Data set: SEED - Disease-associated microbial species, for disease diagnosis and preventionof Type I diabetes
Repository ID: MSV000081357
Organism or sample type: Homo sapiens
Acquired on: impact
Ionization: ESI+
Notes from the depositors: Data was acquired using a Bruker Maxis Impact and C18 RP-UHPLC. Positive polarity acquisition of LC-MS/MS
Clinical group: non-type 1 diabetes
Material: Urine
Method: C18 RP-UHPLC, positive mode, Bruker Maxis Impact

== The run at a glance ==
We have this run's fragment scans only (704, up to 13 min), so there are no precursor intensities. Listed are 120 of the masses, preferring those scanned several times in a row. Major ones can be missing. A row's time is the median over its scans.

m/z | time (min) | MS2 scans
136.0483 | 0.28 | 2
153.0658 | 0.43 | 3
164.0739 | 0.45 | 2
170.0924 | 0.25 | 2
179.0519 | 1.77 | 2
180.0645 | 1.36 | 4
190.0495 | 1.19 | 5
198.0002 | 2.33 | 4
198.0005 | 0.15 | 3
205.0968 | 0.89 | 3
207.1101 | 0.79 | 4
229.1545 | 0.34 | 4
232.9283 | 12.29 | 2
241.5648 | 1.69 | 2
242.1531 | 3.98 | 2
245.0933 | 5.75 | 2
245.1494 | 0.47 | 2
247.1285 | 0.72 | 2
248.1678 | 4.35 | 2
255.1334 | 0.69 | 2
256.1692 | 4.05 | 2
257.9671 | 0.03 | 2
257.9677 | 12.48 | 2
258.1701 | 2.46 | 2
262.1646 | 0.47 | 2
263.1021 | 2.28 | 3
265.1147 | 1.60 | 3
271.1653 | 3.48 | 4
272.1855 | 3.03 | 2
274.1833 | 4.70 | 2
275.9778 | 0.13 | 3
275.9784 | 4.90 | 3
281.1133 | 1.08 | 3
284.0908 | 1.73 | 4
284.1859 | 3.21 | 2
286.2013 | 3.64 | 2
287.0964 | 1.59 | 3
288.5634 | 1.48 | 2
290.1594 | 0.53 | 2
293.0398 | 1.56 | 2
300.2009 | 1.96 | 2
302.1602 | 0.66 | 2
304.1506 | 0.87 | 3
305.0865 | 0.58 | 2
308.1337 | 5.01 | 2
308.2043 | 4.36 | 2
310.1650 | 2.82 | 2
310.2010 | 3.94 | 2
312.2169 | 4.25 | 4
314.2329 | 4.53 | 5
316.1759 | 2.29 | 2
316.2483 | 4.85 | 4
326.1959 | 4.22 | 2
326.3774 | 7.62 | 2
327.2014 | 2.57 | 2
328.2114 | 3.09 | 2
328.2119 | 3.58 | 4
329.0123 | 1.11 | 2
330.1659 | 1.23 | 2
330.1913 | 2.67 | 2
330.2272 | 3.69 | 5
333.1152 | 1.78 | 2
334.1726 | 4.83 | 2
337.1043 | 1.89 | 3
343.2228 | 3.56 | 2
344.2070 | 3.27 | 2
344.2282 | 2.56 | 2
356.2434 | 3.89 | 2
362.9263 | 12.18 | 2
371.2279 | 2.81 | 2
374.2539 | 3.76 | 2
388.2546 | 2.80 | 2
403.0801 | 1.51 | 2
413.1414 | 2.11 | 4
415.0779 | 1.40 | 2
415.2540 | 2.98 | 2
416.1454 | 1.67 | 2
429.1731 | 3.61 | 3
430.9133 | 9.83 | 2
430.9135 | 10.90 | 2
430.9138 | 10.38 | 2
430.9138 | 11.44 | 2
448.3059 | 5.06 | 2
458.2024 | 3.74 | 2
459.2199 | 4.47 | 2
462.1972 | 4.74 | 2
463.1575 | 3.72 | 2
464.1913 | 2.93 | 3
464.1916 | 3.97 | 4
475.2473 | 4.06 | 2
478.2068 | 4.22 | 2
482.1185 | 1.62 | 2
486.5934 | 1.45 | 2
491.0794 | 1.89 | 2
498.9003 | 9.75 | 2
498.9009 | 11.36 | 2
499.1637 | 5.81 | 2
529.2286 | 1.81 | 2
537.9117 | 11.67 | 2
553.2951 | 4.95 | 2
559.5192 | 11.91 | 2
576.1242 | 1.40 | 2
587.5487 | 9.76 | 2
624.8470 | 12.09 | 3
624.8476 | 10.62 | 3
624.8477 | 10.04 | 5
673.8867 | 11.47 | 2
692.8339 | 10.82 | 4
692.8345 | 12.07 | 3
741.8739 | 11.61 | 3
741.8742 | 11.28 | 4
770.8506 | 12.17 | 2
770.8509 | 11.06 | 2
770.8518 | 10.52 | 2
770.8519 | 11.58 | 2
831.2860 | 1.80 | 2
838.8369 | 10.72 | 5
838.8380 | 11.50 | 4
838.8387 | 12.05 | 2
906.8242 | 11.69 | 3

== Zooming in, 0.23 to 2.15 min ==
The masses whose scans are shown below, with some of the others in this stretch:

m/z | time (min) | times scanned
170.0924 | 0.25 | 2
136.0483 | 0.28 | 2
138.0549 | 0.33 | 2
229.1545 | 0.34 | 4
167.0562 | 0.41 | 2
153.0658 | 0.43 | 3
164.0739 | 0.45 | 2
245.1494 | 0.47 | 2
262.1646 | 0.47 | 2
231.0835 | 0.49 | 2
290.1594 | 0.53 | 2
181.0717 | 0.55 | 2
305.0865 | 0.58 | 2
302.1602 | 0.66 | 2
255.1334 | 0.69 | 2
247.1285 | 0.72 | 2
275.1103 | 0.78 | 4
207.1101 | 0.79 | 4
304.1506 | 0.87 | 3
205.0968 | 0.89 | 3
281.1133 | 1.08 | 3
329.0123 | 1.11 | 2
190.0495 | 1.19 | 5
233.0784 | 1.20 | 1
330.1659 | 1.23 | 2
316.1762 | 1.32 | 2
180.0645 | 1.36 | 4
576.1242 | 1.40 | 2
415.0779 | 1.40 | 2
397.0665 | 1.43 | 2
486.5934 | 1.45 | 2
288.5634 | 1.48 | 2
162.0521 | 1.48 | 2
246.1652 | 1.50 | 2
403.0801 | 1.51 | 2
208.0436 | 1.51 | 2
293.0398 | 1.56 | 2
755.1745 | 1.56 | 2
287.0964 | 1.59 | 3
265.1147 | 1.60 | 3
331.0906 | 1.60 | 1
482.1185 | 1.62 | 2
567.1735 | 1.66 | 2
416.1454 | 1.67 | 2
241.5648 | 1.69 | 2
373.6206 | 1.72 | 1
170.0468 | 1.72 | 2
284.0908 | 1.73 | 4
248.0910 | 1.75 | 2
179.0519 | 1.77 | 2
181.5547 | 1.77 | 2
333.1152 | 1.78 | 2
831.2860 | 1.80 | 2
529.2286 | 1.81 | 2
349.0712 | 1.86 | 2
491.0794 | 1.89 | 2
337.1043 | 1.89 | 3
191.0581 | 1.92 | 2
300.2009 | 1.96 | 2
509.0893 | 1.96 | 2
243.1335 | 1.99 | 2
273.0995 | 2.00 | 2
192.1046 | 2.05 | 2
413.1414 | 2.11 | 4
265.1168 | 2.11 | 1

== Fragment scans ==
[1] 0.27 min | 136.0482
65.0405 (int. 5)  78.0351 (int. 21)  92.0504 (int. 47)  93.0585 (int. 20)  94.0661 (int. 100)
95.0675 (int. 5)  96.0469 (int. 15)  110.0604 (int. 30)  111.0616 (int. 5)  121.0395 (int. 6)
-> No confident formula. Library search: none.

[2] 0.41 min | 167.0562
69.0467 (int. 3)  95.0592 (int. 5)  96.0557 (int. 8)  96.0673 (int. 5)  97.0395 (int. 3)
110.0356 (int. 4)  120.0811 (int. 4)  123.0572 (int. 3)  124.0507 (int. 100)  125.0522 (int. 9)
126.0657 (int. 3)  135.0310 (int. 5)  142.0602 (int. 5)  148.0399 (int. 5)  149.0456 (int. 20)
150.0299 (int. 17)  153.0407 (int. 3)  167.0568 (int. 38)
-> C6H7N4O2+; most likely C6H6N4O2 as [M+H]+. No structure assigned. Confidence 0.96.
Peak formulas, by exact mass: 96.0557 C4H6N3+ (C2HNO2 lost); 124.0507 C5H6N3O+ (HNCO lost); 135.0310 C5H3N4O+ (CH4O lost); 149.0456 C6H5N4O+ (H2O lost); 150.0299 C6H4N3O2+ (NH3 lost); 167.0568 precursor
Ranked candidates for C6H6N4O2 [M+H]+: 7-methylxanthine, Cn1cnc2nc(O)nc(O)c21 (0.12); Cn1c(O)nc(O)c2ncnc1-2 (in silico) (0.05); not listed (0.83)

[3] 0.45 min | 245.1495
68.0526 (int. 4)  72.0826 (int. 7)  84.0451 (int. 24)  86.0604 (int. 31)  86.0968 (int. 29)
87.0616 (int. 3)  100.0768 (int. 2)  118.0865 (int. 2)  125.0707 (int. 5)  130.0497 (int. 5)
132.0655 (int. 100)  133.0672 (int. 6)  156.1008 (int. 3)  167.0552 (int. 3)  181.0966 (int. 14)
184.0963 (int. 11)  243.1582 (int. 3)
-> Level 3: related to the [M+H]+ ion of H-Ile-Pro-OH, CCC(C)C(N)C(=O)N1CCCC1C(=O)O, with +O (+15.9949 Da). (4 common, 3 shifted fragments) So [M+H]+ of C11H20N2O4. The link is tentative.
Peak formulas, by exact mass: 84.0451 C4H6NO+ (C7H15NO3 lost); 86.0604 C4H8NO+ (C7H13NO3 lost); 86.0968 C5H12N+ (C6H9NO4 lost); 132.0655 C5H10NO3+ (C6H11NO lost)

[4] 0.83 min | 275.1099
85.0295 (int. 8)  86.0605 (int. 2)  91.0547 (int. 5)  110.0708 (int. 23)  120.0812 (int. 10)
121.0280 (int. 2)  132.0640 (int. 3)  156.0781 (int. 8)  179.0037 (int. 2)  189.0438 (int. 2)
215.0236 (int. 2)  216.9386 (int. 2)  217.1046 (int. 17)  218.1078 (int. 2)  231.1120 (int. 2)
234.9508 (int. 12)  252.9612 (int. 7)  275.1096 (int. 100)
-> Small ions: 110.0708 C5H8N3+, 91.0547 C7H7+. Often a marker: 110.0708 (histidine immonium), 91.0547 (benzyl or tropylium); isomers are possible. No confident formula. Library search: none.

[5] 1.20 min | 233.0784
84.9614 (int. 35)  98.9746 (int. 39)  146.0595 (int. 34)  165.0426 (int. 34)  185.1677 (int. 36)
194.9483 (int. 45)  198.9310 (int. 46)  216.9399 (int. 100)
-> Reads as inorganic or metal-containing ion. A better scan would help confirm this. Confidence 0.76.

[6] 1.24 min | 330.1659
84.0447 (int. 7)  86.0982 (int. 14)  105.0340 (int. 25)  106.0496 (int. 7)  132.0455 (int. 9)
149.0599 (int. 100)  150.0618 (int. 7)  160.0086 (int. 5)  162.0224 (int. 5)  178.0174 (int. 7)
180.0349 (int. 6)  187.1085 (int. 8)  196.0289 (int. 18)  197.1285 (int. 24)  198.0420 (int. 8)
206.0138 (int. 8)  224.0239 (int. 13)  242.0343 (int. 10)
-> Small ions: 106.0496 C3H8NO3+, 84.0447 C4H6NO+. Ranked ion formulas (unconfirmed): C14H24N3O6+ 0.10. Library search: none.

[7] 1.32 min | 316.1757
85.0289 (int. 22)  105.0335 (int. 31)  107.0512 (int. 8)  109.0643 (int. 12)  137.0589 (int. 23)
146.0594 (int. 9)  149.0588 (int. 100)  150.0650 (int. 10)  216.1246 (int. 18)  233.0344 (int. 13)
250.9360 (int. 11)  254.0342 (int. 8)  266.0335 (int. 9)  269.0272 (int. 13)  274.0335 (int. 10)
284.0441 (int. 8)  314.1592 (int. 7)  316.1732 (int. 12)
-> Composition C15H26NO6+; not identified further. A better scan would help confirm this. Confidence 0.95.
Peak formulas, by exact mass: 85.0289 C4H5O2+; 105.0335 C7H5O+; 109.0643 C7H9O+; 137.0589 C8H9O2+ (C7H17NO4 lost); 146.0594 C9H8NO+; 149.0588 C9H9O2+; 316.1732 precursor

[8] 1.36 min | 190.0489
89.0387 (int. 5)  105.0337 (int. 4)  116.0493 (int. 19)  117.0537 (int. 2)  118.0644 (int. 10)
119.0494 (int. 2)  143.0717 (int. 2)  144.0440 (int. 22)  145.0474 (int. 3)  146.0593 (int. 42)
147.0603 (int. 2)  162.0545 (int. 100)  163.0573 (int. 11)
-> [M+H]+ of C10H7NO3, probably Kynurenic acid, O=C(O)c1cc(=O)c2ccccc2[nH]1. Confidence 0.76.
Peak formulas, by exact mass: 89.0387 C7H5+ (C3H3NO3 lost); 116.0493 C8H6N+ (C2H2O3 lost); 118.0644 C8H8N+ (C2O3 lost); 144.0440 C9H6NO+ (CH2O2 lost); 146.0593 C9H8NO+ (CO2 lost); 162.0545 C9H8NO2+ (CO lost)
Ranked candidates for C10H7NO3 [M+H]+: Kynurenic acid, O=C(O)c1cc(=O)c2ccccc2[nH]1 (0.76); 8-hydroxy-2-quinolinecarboxylic acid, O=C(O)c1ccc2cccc(O)c2n1 (0.05); not listed (0.19)

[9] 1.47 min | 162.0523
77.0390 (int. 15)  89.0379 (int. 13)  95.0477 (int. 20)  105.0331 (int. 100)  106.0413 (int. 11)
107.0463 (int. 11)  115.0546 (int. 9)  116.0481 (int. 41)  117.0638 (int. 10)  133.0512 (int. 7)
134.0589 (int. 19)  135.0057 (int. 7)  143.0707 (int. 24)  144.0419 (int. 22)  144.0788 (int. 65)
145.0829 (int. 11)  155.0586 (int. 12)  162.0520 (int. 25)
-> Neutral losses: H2O to 144.0419, CH2O2 to 116.0481. Small ions: 77.0390 C6H5+. No confident formula. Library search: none.

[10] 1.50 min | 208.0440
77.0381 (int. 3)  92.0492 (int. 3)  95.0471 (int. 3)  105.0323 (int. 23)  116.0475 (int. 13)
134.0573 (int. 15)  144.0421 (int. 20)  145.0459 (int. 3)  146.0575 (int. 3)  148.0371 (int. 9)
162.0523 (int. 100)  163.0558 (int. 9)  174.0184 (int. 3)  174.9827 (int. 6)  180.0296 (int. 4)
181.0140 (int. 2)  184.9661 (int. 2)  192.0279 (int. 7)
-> Ranked ion formulas (unconfirmed): C6H10NO7+ 0.23. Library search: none.

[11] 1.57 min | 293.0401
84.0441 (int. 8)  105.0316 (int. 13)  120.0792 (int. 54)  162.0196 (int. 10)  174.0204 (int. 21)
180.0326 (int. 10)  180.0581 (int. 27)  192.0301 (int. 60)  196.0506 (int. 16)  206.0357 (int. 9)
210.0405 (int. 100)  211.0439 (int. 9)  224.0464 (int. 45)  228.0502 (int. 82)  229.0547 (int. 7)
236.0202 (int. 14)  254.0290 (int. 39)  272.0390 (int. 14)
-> Small ions: 84.0441 C4H6NO+. No confident formula. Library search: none.

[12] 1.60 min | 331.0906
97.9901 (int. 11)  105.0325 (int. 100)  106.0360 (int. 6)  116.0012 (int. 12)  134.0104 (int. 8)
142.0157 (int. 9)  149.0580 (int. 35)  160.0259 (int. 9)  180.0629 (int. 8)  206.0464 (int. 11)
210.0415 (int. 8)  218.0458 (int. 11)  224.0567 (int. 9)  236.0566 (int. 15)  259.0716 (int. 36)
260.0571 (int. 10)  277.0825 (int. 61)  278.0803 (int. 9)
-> Reads as calcium adduct ion (CaC12H21NO7+). Confidence 0.54.

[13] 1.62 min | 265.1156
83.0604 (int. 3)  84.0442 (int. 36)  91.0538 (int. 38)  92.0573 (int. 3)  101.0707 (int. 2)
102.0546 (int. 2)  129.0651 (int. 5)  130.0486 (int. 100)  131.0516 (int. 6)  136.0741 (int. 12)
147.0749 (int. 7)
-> Ion formula probably C11H18N2NaO4+. Confidence 0.69. Likely class: Carboxylic acids and derivatives. Another ion of the same compound would help confirm this.
Peak formulas, by exact mass: 84.0442 C4H6NO+ (C7H12NNaO3 lost); 91.0538 C7H7+ (C4H11N2NaO4 lost); 129.0651 C5H9N2O2+ (C6H9NaO2 lost); 130.0486 C3H9NNaO3+ (C8H9NO lost); 136.0741 C6H11NNaO+ (C5H7NO3 lost)

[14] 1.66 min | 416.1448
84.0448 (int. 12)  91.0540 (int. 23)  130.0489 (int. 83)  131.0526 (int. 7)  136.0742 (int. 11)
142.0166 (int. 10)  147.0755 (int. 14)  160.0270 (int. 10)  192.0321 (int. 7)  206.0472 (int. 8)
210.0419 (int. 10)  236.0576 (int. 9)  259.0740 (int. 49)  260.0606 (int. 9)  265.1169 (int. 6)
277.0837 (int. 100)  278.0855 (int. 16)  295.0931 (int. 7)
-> Small ions: 91.0540 C7H7+, 84.0448 C4H6NO+. Often a marker: 91.0540 (benzyl or tropylium); isomers are possible. No confident formula. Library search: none.

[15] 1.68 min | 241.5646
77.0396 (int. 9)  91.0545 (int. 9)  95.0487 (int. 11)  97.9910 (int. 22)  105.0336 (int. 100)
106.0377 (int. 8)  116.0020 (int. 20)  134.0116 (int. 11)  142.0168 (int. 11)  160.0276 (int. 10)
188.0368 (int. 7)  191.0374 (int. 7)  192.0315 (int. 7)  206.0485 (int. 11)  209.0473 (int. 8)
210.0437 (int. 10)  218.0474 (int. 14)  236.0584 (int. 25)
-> No confident formula. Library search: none.

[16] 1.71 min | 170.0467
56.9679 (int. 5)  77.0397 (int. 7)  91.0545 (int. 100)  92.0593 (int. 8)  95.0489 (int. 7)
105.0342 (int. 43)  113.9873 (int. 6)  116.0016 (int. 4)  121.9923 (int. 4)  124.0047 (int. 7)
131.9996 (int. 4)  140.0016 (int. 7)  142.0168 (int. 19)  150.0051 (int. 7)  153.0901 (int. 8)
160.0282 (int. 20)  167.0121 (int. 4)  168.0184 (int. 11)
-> Neutral losses: C2H4 to 142.0168. Small ions: 91.0545 C7H7+. Often a marker: 91.0545 (benzyl or tropylium); isomers are possible. No confident formula. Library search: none.

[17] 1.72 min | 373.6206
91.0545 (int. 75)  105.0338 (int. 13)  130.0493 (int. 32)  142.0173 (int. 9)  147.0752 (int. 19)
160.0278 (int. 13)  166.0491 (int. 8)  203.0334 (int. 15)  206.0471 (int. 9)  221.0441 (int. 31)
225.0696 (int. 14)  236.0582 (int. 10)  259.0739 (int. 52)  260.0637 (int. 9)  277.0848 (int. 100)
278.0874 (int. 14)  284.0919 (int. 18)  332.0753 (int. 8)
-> Small ions: 130.0493 C5H8NO3+, 91.0545 C7H7+. Often a marker: 91.0545 (benzyl or tropylium); isomers are possible. No confident formula. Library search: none.

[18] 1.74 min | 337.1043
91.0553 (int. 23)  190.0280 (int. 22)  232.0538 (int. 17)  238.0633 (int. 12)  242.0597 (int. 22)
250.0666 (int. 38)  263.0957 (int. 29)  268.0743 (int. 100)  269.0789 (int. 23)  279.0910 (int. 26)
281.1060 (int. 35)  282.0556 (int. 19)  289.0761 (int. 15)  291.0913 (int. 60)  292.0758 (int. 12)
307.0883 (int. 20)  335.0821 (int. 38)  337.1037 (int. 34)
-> Composition C18H18NaO5+; not identified further. Another ion of the same compound would help confirm this. Much of the strong signal is not assigned to this ion.

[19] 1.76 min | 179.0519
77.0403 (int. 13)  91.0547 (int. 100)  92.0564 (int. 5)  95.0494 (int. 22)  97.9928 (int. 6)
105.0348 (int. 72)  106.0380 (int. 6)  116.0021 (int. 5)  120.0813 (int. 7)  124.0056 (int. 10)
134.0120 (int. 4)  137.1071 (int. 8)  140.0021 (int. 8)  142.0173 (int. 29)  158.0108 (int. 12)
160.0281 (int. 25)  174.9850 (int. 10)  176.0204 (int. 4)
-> Small ions: 95.0494 C6H7O+, 91.0547 C7H7+. Often a marker: 91.0547 (benzyl or tropylium); isomers are possible. No confident formula. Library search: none.

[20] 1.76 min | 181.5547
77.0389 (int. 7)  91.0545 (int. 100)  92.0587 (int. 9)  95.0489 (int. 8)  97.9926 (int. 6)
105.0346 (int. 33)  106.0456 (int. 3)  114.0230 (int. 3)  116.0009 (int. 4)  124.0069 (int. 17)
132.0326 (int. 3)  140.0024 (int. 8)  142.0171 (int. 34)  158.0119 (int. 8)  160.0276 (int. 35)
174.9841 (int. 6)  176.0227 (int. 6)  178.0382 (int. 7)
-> No confident formula. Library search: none.

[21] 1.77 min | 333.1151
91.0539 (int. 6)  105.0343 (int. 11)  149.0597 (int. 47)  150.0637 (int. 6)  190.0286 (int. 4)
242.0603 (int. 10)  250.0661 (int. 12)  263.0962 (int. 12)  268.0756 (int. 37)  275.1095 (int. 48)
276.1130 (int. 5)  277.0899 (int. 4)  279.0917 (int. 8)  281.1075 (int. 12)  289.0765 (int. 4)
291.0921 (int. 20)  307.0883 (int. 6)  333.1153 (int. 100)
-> Reads as metal adduct ion. Confidence 0.53.

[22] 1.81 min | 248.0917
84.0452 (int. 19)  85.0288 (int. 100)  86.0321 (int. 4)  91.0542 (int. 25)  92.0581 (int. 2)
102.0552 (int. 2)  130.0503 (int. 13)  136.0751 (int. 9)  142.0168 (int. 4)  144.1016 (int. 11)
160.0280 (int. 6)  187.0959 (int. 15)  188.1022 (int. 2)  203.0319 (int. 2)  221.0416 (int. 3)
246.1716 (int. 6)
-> C13H14NO4+; most likely C13H13NO4 as [M+H]+. No structure assigned. Confidence 0.73.
Peak formulas, by exact mass: 84.0452 C4H6NO+ (C9H8O3 lost); 85.0288 C4H5O2+ (C9H9NO2 lost); 91.0542 C7H7+ (C6H7NO4 lost); 130.0503 C5H8NO3+ (C8H6O lost); 136.0751 C8H10NO+ (C5H4O3 lost)

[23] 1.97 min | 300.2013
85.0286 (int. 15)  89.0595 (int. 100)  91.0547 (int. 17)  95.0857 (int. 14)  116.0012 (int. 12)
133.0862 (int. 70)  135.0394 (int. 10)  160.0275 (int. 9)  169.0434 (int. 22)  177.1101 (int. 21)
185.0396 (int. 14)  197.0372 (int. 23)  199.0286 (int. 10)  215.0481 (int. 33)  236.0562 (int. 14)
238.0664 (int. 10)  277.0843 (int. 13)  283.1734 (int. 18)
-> [M+NH4]+ of C12H26O7; best candidate, uncertain: Hexaethylene glycol, OCCOCCOCCOCCOCCOCCO. Confidence 0.56.
Peak formulas, by exact mass: 85.0286 C4H5O2+; 89.0595 C4H9O2+; 91.0547 C7H7+; 95.0857 C7H11+; 133.0862 C6H13O3+
Ranked candidates for C12H26O7 [M+NH4]+: Hexaethylene glycol, OCCOCCOCCOCCOCCOCCO (0.56); not listed (0.44)

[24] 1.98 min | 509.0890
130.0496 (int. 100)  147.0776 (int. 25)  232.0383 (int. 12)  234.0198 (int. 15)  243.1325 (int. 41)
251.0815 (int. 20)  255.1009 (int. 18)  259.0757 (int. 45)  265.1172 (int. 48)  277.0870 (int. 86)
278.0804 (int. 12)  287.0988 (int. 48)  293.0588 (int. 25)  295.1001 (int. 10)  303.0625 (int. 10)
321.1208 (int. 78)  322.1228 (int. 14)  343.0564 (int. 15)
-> Small ions: 130.0496 C5H8NO3+. No confident formula. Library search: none.

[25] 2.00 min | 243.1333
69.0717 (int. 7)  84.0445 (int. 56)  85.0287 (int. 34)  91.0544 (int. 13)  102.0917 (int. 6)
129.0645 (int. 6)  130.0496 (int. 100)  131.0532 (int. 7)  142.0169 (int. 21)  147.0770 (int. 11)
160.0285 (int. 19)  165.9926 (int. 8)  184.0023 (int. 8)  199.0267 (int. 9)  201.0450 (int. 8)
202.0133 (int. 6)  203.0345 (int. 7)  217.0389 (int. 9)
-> Ion formula probably C11H19N2O4+. Confidence 0.73. Likely class: Carboxylic acids and derivatives. A better scan would help confirm this.
Peak formulas, by exact mass: 84.0445 C4H6NO+ (C7H13NO3 lost); 85.0287 C4H5O2+ (C7H14N2O2 lost); 91.0544 C7H7+ (C4H12N2O4 lost); 102.0917 C5H12NO+ (C6H7NO3 lost); 130.0496 C5H8NO3+ (C6H11NO lost); 147.0770 C5H11N2O3+ (C6H8O lost)

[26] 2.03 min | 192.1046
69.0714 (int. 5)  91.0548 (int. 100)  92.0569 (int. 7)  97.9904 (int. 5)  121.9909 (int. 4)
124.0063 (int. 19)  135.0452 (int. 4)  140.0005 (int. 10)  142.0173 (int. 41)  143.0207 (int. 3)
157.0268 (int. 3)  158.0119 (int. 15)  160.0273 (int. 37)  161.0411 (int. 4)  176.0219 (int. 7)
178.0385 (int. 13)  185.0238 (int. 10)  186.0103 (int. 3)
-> Composition C8H18NO2S+; not identified further. A better scan would help confirm this. Much of the strong signal is not assigned to this ion.

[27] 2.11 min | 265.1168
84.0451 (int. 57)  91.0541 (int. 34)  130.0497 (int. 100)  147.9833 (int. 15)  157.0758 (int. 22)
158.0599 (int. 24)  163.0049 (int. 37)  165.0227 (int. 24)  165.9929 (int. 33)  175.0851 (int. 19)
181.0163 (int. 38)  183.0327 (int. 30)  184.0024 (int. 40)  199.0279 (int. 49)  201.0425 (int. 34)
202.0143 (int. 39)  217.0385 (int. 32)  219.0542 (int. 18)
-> Ion formula probably C13H17N2O4+. A better scan would help confirm this.

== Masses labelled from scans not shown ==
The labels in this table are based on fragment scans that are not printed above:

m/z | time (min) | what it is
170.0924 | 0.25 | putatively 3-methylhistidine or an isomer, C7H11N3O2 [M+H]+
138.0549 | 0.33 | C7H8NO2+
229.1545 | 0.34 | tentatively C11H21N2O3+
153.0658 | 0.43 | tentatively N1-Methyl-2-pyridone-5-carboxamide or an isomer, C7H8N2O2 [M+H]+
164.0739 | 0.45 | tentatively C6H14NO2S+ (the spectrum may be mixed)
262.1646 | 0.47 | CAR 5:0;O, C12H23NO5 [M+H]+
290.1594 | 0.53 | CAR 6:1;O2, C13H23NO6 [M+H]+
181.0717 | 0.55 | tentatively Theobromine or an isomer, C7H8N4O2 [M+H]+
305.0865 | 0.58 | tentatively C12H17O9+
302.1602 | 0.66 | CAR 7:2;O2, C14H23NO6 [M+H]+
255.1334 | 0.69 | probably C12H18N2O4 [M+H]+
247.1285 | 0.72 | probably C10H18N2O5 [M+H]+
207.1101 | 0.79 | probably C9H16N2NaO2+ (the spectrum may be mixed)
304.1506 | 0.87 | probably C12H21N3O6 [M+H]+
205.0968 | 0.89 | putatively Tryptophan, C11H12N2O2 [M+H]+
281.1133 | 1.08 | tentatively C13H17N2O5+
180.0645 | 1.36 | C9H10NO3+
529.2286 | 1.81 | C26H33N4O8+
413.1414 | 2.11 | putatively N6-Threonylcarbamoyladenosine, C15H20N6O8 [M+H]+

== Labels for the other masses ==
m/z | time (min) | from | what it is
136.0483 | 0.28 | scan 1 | unknown
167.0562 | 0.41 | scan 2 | probably C6H6N4O2 [M+H]+
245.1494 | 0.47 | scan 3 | probably C11H20N2O4 [M+H]+
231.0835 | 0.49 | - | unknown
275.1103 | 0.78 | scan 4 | unknown
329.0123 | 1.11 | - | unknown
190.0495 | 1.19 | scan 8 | likely Kynurenic acid, C10H7NO3 [M+H]+
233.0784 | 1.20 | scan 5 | probably an inorganic or metal-containing ion
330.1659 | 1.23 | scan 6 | unknown
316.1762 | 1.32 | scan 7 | probably C15H26NO6+
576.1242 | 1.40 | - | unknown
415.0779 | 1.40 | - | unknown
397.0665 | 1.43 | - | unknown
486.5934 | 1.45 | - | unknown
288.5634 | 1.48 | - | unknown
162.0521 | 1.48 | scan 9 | unknown
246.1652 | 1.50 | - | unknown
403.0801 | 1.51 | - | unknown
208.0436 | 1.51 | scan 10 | unknown
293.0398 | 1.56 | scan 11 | unknown
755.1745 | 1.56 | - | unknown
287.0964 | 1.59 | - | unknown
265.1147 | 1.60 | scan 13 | tentatively C11H18N2NaO4+
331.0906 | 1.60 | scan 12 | probably a calcium adduct ion
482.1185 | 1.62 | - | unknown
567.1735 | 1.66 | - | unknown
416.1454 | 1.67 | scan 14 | unknown
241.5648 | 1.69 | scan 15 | unknown
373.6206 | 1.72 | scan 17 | unknown
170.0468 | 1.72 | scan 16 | unknown
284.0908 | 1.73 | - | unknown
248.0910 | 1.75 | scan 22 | probably C13H13NO4 [M+H]+
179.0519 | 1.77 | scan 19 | unknown
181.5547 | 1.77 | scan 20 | unknown
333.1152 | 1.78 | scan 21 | probably a metal adduct ion
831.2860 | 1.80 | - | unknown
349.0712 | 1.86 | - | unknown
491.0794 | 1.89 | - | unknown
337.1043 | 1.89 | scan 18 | probably C18H18NaO5+ (the spectrum may be mixed)
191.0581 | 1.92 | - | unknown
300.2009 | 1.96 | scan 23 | tentatively Hexaethylene glycol, C12H26O7 [M+NH4]+, usually a lab contaminant
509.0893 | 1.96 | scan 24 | unknown
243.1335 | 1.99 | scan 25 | tentatively C11H19N2O4+
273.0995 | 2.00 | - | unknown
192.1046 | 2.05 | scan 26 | probably C8H18NO2S+ (the spectrum may be mixed)
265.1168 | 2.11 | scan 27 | tentatively C13H17N2O4+